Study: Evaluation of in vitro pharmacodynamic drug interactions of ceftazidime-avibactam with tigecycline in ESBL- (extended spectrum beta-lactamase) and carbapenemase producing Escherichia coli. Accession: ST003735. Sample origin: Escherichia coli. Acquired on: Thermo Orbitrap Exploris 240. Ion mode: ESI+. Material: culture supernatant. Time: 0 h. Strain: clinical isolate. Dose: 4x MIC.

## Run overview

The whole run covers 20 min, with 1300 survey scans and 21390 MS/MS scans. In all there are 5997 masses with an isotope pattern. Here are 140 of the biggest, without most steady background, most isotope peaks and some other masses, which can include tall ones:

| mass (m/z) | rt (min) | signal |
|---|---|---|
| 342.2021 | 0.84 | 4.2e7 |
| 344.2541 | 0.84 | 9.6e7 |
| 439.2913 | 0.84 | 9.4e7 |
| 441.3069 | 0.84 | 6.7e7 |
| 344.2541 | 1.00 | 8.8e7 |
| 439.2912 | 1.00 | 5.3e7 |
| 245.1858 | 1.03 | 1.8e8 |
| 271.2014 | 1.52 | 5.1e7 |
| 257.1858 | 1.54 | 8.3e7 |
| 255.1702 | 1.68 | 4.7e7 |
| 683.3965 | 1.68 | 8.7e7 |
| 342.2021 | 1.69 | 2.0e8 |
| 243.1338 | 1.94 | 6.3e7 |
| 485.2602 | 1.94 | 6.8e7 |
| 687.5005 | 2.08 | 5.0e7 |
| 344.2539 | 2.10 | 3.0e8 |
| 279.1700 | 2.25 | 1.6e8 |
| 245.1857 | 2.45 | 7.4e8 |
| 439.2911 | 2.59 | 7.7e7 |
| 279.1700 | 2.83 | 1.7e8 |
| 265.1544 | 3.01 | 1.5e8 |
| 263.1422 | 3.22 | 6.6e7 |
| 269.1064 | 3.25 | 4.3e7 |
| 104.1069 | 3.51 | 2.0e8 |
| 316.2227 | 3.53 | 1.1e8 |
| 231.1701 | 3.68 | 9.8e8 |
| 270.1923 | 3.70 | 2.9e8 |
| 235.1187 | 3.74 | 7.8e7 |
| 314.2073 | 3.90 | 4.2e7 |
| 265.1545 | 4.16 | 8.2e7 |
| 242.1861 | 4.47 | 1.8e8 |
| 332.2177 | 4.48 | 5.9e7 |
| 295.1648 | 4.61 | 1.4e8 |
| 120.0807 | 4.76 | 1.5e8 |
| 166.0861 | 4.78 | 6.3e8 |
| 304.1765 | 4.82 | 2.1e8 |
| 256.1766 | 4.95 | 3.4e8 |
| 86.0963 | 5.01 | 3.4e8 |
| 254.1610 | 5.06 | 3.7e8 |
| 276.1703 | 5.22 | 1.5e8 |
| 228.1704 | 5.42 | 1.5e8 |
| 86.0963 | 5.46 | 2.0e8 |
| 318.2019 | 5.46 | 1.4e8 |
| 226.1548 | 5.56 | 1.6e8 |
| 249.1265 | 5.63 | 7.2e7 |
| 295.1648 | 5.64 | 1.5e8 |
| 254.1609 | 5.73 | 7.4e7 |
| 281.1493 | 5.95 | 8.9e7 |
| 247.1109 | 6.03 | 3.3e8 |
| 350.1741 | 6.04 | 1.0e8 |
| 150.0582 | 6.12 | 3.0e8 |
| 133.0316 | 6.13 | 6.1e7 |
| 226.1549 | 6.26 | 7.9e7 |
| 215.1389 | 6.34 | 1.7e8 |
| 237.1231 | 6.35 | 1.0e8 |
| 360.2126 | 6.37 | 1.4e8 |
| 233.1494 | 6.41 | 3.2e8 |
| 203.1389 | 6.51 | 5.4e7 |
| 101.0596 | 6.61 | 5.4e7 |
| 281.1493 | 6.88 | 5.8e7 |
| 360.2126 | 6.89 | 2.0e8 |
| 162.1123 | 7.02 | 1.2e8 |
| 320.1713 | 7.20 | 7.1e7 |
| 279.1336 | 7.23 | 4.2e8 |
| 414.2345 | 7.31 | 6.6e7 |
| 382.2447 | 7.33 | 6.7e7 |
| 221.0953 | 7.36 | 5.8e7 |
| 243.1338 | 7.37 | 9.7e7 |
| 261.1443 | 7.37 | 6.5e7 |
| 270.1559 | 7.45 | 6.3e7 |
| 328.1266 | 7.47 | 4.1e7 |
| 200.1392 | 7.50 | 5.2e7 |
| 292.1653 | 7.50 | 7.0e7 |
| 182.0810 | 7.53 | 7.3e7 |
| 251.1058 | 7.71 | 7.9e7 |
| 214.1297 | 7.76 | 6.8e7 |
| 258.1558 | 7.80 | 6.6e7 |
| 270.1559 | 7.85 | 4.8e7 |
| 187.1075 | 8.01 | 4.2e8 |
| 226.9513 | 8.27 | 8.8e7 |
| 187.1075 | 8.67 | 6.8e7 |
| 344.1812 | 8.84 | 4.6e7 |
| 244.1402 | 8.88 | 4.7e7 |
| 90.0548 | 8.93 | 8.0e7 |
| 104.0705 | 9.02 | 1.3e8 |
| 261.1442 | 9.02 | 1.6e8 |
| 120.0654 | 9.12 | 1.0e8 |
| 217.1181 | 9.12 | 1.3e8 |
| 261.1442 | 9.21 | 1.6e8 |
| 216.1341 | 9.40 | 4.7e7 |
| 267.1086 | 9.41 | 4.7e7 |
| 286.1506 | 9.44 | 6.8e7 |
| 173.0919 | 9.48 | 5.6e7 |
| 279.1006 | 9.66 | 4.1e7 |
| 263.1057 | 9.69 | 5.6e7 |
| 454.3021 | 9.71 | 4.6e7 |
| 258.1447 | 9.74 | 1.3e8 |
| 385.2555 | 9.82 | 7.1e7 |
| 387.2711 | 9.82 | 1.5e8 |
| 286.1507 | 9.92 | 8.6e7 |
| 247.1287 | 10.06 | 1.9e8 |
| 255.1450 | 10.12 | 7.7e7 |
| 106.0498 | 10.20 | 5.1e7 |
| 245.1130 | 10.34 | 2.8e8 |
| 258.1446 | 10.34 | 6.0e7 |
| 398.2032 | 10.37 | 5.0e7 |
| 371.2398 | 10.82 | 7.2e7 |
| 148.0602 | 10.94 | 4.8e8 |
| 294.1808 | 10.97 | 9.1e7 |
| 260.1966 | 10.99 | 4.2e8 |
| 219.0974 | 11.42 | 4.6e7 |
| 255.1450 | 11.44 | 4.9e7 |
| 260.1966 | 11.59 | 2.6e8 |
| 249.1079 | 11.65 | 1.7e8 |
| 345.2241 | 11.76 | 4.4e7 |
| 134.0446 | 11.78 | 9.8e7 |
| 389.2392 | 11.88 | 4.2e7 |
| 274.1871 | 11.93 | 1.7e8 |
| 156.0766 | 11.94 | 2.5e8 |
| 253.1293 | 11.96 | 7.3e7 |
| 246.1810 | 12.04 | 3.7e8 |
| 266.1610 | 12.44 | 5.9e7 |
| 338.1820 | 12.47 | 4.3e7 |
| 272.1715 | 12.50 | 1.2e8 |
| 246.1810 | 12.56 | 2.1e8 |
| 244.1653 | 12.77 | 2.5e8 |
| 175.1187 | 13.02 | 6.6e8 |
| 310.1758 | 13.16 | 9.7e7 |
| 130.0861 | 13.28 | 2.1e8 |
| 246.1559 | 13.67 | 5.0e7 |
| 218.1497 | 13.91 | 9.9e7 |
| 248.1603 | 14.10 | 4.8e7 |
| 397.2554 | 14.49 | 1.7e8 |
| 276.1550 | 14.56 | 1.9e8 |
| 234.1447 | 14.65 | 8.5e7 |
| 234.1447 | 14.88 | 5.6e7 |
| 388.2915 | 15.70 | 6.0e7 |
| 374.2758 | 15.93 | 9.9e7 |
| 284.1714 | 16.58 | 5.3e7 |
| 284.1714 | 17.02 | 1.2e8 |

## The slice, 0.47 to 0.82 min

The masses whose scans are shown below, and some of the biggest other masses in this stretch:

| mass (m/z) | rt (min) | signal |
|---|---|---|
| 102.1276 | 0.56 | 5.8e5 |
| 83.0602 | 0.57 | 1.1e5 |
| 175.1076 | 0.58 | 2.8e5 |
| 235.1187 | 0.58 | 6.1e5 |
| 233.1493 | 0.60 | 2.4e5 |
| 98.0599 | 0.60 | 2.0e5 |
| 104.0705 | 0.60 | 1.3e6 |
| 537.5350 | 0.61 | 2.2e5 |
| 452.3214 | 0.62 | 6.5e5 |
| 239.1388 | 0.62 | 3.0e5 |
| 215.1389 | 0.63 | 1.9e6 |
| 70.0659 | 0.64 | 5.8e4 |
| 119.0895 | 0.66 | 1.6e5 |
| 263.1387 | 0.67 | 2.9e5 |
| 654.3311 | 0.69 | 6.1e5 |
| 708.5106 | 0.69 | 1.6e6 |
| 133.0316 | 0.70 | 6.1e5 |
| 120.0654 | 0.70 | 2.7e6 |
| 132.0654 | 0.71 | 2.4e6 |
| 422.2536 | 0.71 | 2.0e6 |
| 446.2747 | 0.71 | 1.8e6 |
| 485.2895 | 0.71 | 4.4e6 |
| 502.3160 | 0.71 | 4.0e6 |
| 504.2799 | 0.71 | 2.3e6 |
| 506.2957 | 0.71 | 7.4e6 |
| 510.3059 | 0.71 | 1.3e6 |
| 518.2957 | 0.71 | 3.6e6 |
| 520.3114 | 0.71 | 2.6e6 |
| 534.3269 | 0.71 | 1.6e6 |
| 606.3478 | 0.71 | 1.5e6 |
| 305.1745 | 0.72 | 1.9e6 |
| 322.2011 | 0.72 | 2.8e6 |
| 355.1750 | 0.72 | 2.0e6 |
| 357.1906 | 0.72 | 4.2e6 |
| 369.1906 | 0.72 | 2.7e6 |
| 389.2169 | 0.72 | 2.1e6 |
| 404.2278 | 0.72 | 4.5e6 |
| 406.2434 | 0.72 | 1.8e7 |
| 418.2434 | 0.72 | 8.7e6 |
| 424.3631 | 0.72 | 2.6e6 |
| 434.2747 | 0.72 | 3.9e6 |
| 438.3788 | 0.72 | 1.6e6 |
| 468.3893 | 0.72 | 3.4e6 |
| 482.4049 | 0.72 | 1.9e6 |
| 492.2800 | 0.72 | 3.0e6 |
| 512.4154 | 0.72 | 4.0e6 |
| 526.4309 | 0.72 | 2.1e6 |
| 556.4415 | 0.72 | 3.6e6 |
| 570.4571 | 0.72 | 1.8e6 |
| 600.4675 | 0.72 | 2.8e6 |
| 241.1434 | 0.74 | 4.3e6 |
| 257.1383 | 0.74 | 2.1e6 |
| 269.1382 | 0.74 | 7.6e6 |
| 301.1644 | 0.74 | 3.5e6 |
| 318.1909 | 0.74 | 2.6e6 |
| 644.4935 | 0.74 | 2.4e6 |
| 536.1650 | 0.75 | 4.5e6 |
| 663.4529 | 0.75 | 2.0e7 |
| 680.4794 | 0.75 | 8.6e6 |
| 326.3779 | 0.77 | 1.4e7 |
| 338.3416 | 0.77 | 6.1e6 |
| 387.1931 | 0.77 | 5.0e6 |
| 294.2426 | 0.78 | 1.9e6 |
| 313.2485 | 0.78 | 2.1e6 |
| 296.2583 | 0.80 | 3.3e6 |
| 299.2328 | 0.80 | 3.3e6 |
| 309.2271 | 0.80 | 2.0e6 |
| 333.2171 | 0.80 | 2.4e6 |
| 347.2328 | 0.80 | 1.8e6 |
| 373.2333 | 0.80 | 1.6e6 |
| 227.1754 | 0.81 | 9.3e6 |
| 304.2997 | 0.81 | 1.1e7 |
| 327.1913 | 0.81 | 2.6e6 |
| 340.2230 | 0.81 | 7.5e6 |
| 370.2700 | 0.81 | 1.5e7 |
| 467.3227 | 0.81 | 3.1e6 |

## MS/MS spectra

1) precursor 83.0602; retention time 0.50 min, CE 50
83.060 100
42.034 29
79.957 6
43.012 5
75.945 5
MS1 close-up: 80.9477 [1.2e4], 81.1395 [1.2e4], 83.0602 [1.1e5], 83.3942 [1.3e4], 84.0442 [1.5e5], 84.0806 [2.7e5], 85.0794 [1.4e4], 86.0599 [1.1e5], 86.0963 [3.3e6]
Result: The ion is C4H7N2+.
Assigned peaks: 42.034: C2H4N+ (loss of C2H3N); 83.060: precursor

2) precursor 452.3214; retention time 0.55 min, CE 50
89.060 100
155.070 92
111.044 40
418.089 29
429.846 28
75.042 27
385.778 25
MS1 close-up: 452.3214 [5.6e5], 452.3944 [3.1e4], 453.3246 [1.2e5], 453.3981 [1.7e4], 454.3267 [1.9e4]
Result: Likely Bis[2-(2-butoxyethoxy)ethyl] hexandioate, CCCCOCCOCCOC(=O)CCCCC(=O)OCCOCCOCCCC or a close isomer (C22H42O8, [M+NH4]+).
Assigned peaks: 89.060: C4H9O2+; 111.044: C6H7O2+; 155.070: C8H11O3+
Chance of each structure for C22H42O8 [M+NH4]+: 0.34 Bis[2-(2-butoxyethoxy)ethyl] hexandioate, CCCCOCCOCCOC(=O)CCCCC(=O)OCCOCCOCCCC; 0.04 bis[2-[2-(2-methylpropoxy)ethoxy]ethyl] hexanedioate, CC(C)COCCOCCOC(=O)CCCCC(=O)OCCOCCOCC(C)C; 0.62 other

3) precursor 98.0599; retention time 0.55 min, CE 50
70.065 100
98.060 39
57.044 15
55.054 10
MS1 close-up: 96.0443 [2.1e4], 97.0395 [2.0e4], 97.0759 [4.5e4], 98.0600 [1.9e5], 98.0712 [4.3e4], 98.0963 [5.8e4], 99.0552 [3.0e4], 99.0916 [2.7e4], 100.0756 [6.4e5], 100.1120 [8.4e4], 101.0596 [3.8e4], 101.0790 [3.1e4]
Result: The ion is C5H8NO+.
Assigned peaks: 55.054: C4H7+ (loss of HNCO); 70.065: C4H8N+ (loss of CO); 98.060: precursor

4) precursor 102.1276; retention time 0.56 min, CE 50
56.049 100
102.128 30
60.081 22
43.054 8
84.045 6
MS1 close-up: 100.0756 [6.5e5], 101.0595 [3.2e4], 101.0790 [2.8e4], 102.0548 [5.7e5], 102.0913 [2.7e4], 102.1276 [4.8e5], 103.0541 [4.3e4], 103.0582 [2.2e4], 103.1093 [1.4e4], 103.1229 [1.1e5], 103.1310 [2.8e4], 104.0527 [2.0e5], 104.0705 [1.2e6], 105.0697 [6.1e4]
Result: Ion C6H16N+, likely [M+H]+ of C6H15N; structure open. The spectrum may be mixed.

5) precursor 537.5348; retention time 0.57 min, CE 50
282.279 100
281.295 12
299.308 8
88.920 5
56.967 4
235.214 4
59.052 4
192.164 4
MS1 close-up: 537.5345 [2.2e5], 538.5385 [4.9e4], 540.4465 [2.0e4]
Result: Tentatively N-[2-(hexadecanoylamino)ethyl]hexadecanamide, CCCCCCCCCCCCCCCC(=O)NCCNC(=O)CCCCCCCCCCCCCCC or a related isomer (C34H68N2O2, [M+H]+). Likely class: Fatty Acyls.
Assigned peaks: 281.295: C18H37N2+; 282.279: C18H36NO+
Chance of each structure for C34H68N2O2 [M+H]+: 0.42 N-[2-(hexadecanoylamino)ethyl]hexadecanamide, CCCCCCCCCCCCCCCC(=O)NCCNC(=O)CCCCCCCCCCCCCCC; 0.04 2-hexyl-N-[2-(2-hexyldecanoylamino)ethyl]decanamide, CCCCCCCCC(CCCCCC)C(=O)NCCNC(=O)C(CCCCCC)CCCCCCCC; 0.54 other

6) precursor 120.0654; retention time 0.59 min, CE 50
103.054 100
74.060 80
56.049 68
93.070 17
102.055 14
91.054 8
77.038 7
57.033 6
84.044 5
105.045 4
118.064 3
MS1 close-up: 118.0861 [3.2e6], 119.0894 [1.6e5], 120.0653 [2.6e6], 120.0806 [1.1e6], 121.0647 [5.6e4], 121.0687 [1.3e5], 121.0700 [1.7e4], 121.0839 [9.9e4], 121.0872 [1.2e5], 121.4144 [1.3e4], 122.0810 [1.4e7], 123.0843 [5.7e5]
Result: The ion is C4H10NO3+. Likely class: Carboxylic acids and derivatives.
Assigned peaks: 56.049: C3H6N+ (loss of CH2O2 + H2O); 57.033: C3H5O+ (loss of CH5NO2); 74.060: C3H8NO+ (loss of CH2O2); 84.044: C4H6NO+ (loss of 2 H2O); 102.055: C4H8NO2+ (loss of H2O)

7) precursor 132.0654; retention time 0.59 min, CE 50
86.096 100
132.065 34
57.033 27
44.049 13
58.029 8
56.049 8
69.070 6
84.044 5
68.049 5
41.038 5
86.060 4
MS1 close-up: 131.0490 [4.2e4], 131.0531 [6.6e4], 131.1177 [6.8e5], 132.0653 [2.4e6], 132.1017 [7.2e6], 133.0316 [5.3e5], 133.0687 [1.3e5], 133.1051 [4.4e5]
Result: The ion is C5H10NO3+. Some main peaks are unassigned, so the spectrum may be mixed. The spectrum may be mixed.

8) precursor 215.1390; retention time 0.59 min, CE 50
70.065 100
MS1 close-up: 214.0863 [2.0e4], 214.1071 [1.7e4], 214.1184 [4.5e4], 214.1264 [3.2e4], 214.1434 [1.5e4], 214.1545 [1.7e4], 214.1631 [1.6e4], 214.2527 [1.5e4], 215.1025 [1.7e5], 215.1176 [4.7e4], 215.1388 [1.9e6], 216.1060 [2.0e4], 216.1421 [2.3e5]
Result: Likely H-Pro-Val-OH, CC(C)C(NC(=O)C1CCCN1)C(=O)O or a close isomer (C10H18N2O3, [M+H]+). Likely class: Carboxylic acids and derivatives.
Assigned peaks: 70.065: C4H8N+

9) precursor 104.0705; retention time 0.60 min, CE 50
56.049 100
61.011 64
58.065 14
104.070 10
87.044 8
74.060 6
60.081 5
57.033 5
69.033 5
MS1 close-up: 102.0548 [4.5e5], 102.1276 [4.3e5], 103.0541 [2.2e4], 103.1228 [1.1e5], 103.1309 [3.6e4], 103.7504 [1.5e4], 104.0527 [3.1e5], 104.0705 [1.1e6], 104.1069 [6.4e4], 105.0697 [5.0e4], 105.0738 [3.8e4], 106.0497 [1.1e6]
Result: Ion C4H10NO2+, likely [M+H]+ of C4H9NO2; structure open.
Assigned peaks: 56.049: C3H6N+ (loss of CH4O2); 57.033: C3H5O+ (loss of CH5NO); 58.065: C3H8N+ (loss of CH2O2); 60.081: C3H10N+ (loss of CO2); 69.033: C4H5O+ (loss of H2O + NH3); 74.060: C3H8NO+ (loss of CH2O); 87.044: C4H7O2+ (loss of NH3); 104.070: precursor
Chance of each structure for C4H9NO2 [M+H]+: 0.11 (3-aminooxetan-3-yl)methanol, NC1(CO)COC1; 0.89 other

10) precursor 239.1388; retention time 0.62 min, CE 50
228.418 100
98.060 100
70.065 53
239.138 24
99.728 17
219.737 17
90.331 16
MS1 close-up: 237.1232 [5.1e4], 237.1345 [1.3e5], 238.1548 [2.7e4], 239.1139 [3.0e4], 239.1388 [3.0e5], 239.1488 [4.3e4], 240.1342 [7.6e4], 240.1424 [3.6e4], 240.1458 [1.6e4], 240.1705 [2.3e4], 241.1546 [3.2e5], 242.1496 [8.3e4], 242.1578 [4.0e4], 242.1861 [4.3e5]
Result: The ion is C12H19N2O3+.
Assigned peaks: 70.065: C4H8N+; 98.060: C5H8NO+; 239.138: precursor

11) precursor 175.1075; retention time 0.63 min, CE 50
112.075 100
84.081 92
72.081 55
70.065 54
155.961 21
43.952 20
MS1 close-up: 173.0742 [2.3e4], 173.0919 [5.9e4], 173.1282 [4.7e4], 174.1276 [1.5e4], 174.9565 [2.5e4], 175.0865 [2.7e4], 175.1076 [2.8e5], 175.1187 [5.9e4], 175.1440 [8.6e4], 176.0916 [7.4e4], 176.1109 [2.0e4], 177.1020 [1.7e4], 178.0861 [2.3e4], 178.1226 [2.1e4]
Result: The ion is C7H15N2O3+. Likely class: Carboxylic acids and derivatives.
Assigned peaks: 70.065: C4H8N+; 72.081: C4H10N+; 84.081: C5H10N+ (loss of C2H5NO3); 112.075: C6H10NO+ (loss of CH5NO2)
Chance of each structure for C7H14N2O3 [M+H]+: 0.14 N-epsilon-Formyl-L-lysine, NC(CCCCNC=O)C(=O)O; 0.86 other

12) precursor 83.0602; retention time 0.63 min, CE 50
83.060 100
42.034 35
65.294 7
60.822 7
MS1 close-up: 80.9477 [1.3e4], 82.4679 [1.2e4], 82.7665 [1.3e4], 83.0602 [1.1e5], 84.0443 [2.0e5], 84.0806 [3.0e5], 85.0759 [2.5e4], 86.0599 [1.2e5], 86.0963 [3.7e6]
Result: The ion is C4H7N2+. A better scan would help confirm this.
Assigned peaks: 42.034: C2H4N+ (loss of C2H3N); 83.060: precursor

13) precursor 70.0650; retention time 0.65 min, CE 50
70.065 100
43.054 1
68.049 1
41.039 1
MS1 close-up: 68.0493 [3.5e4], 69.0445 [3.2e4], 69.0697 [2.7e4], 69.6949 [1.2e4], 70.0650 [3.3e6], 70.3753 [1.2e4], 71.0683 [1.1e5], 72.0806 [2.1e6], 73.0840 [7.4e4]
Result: The ion is C4H8N+.
Assigned peaks: 41.039: C3H5+ (loss of CH3N); 43.054: C3H7+ (loss of HCN); 70.065: precursor

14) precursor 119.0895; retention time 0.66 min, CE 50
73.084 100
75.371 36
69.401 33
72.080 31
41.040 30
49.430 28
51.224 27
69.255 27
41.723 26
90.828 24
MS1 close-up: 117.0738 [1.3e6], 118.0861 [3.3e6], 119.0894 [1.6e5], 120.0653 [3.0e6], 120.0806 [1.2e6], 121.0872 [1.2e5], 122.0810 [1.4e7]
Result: The ion is C5H12NO2+. What was isolated is the M+1 isotope of that ion.

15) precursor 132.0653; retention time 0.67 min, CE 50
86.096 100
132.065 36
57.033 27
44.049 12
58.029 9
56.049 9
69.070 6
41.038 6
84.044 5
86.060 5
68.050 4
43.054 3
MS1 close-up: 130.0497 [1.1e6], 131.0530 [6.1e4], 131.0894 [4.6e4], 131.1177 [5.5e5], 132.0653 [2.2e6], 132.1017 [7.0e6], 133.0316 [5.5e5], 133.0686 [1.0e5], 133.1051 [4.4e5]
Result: The ion is C5H10NO3+. Some main peaks are unassigned, so the spectrum may be mixed. The spectrum may be mixed.

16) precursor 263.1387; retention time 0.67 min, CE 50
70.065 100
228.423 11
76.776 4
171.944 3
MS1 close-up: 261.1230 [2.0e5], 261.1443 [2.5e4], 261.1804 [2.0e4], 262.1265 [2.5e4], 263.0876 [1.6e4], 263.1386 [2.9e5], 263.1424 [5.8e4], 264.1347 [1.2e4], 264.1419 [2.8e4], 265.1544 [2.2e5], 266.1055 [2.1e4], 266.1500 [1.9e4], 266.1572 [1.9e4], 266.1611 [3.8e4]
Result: Ion C14H19N2O3+, likely [M+H]+ of C14H18N2O3; structure open. A better scan would help confirm this.
Assigned peaks: 70.065: C4H8N+
Chance of each structure for C14H18N2O3 [M+H]+: 0.29 Prolylyphenylalanine, O=C(O)C(Cc1ccccc1)NC(=O)C1CCCN1; 0.71 other

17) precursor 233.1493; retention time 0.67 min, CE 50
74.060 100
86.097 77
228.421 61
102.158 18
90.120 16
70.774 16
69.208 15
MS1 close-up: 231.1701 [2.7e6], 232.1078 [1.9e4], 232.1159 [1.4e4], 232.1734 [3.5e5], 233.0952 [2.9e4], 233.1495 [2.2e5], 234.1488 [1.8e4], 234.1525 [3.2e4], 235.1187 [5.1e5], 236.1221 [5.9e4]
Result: The ion is C10H21N2O4+. Likely class: Carboxylic acids and derivatives.
Assigned peaks: 74.060: C3H8NO+; 86.097: C5H12N+

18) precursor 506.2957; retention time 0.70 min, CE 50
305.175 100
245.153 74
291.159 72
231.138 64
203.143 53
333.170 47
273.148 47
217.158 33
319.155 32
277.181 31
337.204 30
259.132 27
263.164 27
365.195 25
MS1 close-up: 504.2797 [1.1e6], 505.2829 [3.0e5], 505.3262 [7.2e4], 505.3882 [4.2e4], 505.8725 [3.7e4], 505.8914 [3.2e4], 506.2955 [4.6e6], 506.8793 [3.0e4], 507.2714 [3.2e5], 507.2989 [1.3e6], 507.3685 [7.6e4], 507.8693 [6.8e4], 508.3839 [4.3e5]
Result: No annotation.

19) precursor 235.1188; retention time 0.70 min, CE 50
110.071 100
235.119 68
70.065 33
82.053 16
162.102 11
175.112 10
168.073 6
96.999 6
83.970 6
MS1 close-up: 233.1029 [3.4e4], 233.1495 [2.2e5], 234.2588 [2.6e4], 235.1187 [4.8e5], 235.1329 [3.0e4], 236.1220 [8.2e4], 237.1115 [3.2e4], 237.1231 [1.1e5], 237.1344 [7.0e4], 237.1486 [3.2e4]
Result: [M+H]+ of C11H14N4O2, probably Cyclo(his-pro), O=C1C(Cc2cnc[nH]2)N=C(O)C2CCCN12. Likely class: Carboxylic acids and derivatives.
Assigned peaks: 70.065: C4H8N+ pyrrolinium (proline/pyrrolidine immonium); 110.071: C5H8N3+ histidine immonium; 162.102: C9H12N3+ (loss of C2H3NO2); 235.119: precursor
Chance of each structure for C11H14N4O2 [M+H]+: 0.84 Cyclo(his-pro), O=C1C(Cc2cnc[nH]2)N=C(O)C2CCCN12; 0.16 other

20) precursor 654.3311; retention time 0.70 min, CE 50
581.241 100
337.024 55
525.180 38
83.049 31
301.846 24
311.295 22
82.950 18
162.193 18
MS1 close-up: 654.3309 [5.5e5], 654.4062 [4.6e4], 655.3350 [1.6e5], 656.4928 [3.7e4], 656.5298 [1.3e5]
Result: Tentatively CC(C)(C)c1ccc(OP2(=O)OCC3(CO2)COP(=O)(Oc2ccc(C(C)(C)C)cc2C(C)(C)C)OC3)c(C(C)(C)C)c1 (C33H50O8P2, [M+NH4]+). A better scan would help confirm this.
Assigned peaks: 83.049: C5H7O+; 311.295: C20H39O2+; 337.024: C11H15O8P2+; 525.180: C25H35O8P2+; 581.241: C29H43O8P2+ (loss of C4H11N)
Chance of each structure for C33H50O8P2 [M+NH4]+: 0.60 CC(C)(C)c1ccc(OP2(=O)OCC3(CO2)COP(=O)(Oc2ccc(C(C)(C)C)cc2C(C)(C)C)OC3)c(C(C)(C)C)c1; 0.40 other

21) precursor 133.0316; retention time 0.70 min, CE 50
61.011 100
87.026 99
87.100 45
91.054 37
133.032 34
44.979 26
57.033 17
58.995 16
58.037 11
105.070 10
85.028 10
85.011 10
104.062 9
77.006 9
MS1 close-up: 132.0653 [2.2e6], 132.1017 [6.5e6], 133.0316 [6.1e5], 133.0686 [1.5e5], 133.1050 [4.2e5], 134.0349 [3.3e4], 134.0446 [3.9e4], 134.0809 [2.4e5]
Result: Ion C5H9O2S+, likely [M+H]+ of C5H8O2S; structure open. The spectrum may be mixed.
Assigned peaks: 44.979: CHS+ (loss of C4H8O2); 57.033: C3H5O+ (loss of C2H4OS); 58.995: C2H3S+ (loss of C3H6O2); 61.011: C2H5S+ (loss of C3H4O2); 77.006: C2H5OS+ (loss of C3H4O); 85.011: C4H5S+ (loss of CH4O2); 85.028: C4H5O2+ (loss of CH4S); 87.026: C4H7S+ (loss of CH2O2); 133.032: precursor
Chance of each structure for C5H8O2S [M+H]+: 0.18 3-methylsulfanyloxolan-2-one, CSC1CCOC1=O; 0.82 other

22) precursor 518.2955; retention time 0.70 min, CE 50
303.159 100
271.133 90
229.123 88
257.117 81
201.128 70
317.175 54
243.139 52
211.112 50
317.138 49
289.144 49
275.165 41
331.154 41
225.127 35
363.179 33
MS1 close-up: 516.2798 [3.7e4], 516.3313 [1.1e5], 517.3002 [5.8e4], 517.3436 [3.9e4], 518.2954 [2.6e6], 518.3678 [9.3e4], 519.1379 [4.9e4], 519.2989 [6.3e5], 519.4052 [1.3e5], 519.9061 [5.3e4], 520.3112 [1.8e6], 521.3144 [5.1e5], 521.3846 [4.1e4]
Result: Ion formula probably C25H44NO10+.
Assigned peaks: 201.128: C14H17O+; 211.112: C15H15O+; 225.127: C16H17O+; 229.123: C15H17O2+; 243.139: C16H19O2+; 257.117: C16H17O3+; 271.133: C17H19O3+; 275.165: C17H23O3+

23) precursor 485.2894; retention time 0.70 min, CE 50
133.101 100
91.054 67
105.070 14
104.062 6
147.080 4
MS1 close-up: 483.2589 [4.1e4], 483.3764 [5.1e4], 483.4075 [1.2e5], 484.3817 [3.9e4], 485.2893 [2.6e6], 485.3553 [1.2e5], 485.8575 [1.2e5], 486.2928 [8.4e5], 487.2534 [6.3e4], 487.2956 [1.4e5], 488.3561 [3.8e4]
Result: [M+H]+ of C29H40O6, probably CCCc1ccc(C2OC(C(O)CO)C3OC(c4ccc(CCC)cc4)OC(CCC)C3O2)cc1. Likely class: Benzene and substituted derivatives.
Assigned peaks: 91.054: C7H7+ benzyl/tropylium; 105.070: C8H9+; 133.101: C10H13+
Chance of each structure for C29H40O6 [M+H]+: 0.87 CCCc1ccc(C2OC(C(O)CO)C3OC(c4ccc(CCC)cc4)OC(CCC)C3O2)cc1; 0.13 other

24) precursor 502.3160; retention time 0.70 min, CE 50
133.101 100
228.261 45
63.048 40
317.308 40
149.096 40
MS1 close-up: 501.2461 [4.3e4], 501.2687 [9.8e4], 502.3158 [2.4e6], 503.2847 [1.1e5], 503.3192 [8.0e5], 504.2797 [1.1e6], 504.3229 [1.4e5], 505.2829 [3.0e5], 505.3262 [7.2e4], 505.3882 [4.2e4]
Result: Comes out with scan 23, and the two masses fit one molecule, C29H40O6, as [M+H]+ there and [M+NH4]+ here. So this ion is probably C29H44NO6+.
Assigned peaks: 133.101: C10H13+; 149.096: C10H13O+; 317.308: C22H39N+•

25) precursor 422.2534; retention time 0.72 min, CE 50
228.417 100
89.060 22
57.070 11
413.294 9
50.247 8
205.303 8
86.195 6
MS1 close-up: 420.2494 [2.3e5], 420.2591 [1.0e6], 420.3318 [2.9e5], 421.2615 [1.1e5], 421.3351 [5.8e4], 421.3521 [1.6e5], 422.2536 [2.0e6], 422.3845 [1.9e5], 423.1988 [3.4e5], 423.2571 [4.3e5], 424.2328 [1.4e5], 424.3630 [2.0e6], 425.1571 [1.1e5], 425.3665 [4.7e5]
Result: Ion formula probably C23H36NO6+. Some main peaks are unassigned, so the spectrum may be mixed.

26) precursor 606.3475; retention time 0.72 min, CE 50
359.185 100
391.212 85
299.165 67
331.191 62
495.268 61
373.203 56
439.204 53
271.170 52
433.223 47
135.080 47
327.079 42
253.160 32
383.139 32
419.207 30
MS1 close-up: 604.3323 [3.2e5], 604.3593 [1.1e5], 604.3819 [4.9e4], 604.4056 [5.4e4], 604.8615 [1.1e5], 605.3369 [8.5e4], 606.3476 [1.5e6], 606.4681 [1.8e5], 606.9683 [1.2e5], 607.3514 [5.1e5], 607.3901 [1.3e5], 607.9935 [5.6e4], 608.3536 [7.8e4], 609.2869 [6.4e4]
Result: Fragments with one fitting formula: 135.080 C9H11O+.

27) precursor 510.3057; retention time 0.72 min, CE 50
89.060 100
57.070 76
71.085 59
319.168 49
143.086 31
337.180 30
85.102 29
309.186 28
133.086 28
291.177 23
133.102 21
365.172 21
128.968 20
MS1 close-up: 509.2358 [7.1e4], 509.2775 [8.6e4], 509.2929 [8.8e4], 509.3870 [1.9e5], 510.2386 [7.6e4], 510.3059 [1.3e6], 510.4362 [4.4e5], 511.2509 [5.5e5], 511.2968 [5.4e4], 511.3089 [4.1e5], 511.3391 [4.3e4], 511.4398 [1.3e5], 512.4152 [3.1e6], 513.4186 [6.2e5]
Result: Ion formula probably C27H44NO8+. The call may need more than this one scan.
Assigned peaks: 57.070: C4H9+; 71.085: C5H11+; 85.102: C6H13+; 133.102: C10H13+; 143.086: C11H11+

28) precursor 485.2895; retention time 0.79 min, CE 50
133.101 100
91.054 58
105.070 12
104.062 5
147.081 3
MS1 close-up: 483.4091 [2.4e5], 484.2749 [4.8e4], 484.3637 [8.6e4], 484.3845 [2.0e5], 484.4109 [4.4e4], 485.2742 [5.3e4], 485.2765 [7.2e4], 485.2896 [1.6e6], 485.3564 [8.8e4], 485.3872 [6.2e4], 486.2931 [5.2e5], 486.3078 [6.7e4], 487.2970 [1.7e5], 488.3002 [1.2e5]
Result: [M+H]+ of C29H40O6, probably CCCc1ccc(C2OC(C(O)CO)C3OC(c4ccc(CCC)cc4)OC(CCC)C3O2)cc1. Likely class: Benzene and substituted derivatives.
Assigned peaks: 91.054: C7H7+ benzyl/tropylium; 105.070: C8H9+; 133.101: C10H13+
Chance of each structure for C29H40O6 [M+H]+: 0.87 CCCc1ccc(C2OC(C(O)CO)C3OC(c4ccc(CCC)cc4)OC(CCC)C3O2)cc1; 0.13 other

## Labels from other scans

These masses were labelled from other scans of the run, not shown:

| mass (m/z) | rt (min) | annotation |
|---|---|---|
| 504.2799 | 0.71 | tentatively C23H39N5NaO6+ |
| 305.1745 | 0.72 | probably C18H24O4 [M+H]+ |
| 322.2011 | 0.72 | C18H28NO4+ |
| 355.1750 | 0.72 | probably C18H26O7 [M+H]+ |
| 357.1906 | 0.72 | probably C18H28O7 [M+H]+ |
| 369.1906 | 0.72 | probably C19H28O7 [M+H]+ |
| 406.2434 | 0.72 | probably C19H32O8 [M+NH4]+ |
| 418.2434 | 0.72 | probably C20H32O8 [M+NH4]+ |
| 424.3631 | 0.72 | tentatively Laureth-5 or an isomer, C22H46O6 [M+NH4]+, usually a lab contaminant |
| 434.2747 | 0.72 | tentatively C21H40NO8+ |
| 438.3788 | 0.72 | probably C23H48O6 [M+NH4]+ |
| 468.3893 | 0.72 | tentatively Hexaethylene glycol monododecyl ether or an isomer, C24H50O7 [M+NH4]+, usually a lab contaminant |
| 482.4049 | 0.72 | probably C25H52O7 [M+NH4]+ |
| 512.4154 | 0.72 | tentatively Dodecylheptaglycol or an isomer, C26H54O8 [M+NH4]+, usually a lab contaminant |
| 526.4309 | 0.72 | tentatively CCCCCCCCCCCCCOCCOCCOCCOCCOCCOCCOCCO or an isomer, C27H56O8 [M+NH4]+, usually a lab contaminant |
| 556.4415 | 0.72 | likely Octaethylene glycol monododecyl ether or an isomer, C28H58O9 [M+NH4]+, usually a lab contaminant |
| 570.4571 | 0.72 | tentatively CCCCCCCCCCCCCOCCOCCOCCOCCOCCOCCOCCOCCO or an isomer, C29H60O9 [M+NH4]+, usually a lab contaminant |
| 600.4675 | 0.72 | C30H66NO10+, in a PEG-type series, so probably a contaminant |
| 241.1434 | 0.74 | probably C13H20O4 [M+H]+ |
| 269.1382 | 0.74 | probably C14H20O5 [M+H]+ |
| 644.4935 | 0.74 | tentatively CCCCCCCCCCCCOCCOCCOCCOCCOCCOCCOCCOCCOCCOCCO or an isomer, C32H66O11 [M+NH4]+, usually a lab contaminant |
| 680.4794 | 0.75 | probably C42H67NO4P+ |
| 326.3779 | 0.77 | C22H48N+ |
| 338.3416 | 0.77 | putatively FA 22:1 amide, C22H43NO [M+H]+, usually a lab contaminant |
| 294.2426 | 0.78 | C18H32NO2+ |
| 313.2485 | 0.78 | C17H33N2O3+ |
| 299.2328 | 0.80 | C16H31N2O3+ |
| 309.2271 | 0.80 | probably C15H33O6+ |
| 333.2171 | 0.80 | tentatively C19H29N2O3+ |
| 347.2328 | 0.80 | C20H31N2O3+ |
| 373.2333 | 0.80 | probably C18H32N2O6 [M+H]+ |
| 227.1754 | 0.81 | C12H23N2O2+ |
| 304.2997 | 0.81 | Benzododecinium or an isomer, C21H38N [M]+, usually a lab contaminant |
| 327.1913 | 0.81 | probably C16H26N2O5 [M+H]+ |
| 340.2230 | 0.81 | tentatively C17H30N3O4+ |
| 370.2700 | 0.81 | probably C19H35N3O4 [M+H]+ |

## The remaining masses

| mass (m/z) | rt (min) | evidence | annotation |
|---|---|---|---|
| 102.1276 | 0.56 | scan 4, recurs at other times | probably C6H15N [M+H]+ (the spectrum may be mixed) (perhaps background, or a peak's tail) |
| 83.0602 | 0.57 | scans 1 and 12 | C4H7N2+ |
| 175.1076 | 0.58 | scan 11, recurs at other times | C7H15N2O3+ (perhaps background, or a peak's tail) |
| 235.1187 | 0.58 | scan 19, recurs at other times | likely Cyclo(his-pro), C11H14N4O2 [M+H]+ (perhaps background, or a peak's tail) |
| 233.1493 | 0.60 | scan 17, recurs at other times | C10H21N2O4+ (perhaps background, or a peak's tail) |
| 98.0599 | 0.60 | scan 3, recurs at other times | C5H8NO+ (perhaps background, or a peak's tail) |
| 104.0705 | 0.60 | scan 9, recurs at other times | probably C4H9NO2 [M+H]+ (perhaps background, or a peak's tail) |
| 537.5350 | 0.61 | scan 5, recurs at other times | tentatively N-[2-(hexadecanoylamino)ethyl]hexadecanamide or an isomer, C34H68N2O2 [M+H]+, usually a lab contaminant (perhaps background, or a peak's tail) |
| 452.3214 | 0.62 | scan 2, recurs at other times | likely Bis[2-(2-butoxyethoxy)ethyl] hexandioate or an isomer, C22H42O8 [M+NH4]+, usually a lab contaminant (perhaps background, or a peak's tail) |
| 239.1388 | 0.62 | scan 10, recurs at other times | C12H19N2O3+ (perhaps background, or a peak's tail) |
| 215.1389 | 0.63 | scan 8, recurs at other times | likely H-Pro-Val-OH or an isomer, C10H18N2O3 [M+H]+ (perhaps background, or a peak's tail) |
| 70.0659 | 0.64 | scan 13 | C4H8N+ |
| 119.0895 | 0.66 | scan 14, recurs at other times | perhaps an isotope peak of C5H12NO2+ (perhaps background, or a peak's tail) |
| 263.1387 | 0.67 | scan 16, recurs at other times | probably C14H18N2O3 [M+H]+ (perhaps background, or a peak's tail) |
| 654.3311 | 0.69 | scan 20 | tentatively CC(C)(C)c1ccc(OP2(=O)OCC3(CO2)COP(=O)(Oc2ccc(C(C)(C)C)cc2C(C)(C)C)OC3)c(C(C)(C)C)c1, C33H50O8P2 [M+NH4]+, usually a lab contaminant |
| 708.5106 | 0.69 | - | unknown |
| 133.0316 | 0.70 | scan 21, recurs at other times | probably C5H8O2S [M+H]+ (the spectrum may be mixed) (perhaps background, or a peak's tail) |
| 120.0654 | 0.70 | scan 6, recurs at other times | C4H10NO3+ (perhaps background, or a peak's tail) |
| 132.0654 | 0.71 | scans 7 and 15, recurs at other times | probably C5H10NO3+ (the spectrum may be mixed) (perhaps background, or a peak's tail) |
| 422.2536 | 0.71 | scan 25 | tentatively C23H36NO6+ (the spectrum may be mixed) |
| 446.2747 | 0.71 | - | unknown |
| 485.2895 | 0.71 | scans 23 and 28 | likely CCCc1ccc(C2OC(C(O)CO)C3OC(c4ccc(CCC)cc4)OC(CCC)C3O2)cc1, C29H40O6 [M+H]+ |
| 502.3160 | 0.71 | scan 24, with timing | probably [M+NH4]+ of the molecule that gives 485.2895 (C29H40O6) |
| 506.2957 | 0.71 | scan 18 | unknown |
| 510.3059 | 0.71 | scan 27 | tentatively C27H44NO8+ |
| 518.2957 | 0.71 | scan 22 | tentatively C25H44NO10+ |
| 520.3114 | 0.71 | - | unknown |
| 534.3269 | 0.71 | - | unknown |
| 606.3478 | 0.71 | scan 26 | unknown |
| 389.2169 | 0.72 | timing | probably [M+H]+ of the molecule that gives 406.2434 (C19H32O8) |
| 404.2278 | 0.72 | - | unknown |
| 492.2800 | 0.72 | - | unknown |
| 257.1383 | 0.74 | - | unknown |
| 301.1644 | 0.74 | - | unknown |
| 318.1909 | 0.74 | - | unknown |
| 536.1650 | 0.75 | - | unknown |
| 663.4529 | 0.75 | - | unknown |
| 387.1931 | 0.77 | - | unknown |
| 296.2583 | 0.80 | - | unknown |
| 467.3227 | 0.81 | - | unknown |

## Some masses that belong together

- At 0.71 min, 2 masses probably come from one molecule, likely CCCc1ccc(C2OC(C(O)CO)C3OC(c4ccc(CCC)cc4)OC(CCC)C3O2)cc1 (C29H40O6): 485.2895 [M+H]+ and 502.3160 [M+NH4]+.
- At 0.72 min, 2 masses probably come from one molecule, C19H32O8: 406.2434 [M+NH4]+ and 389.2169 [M+H]+.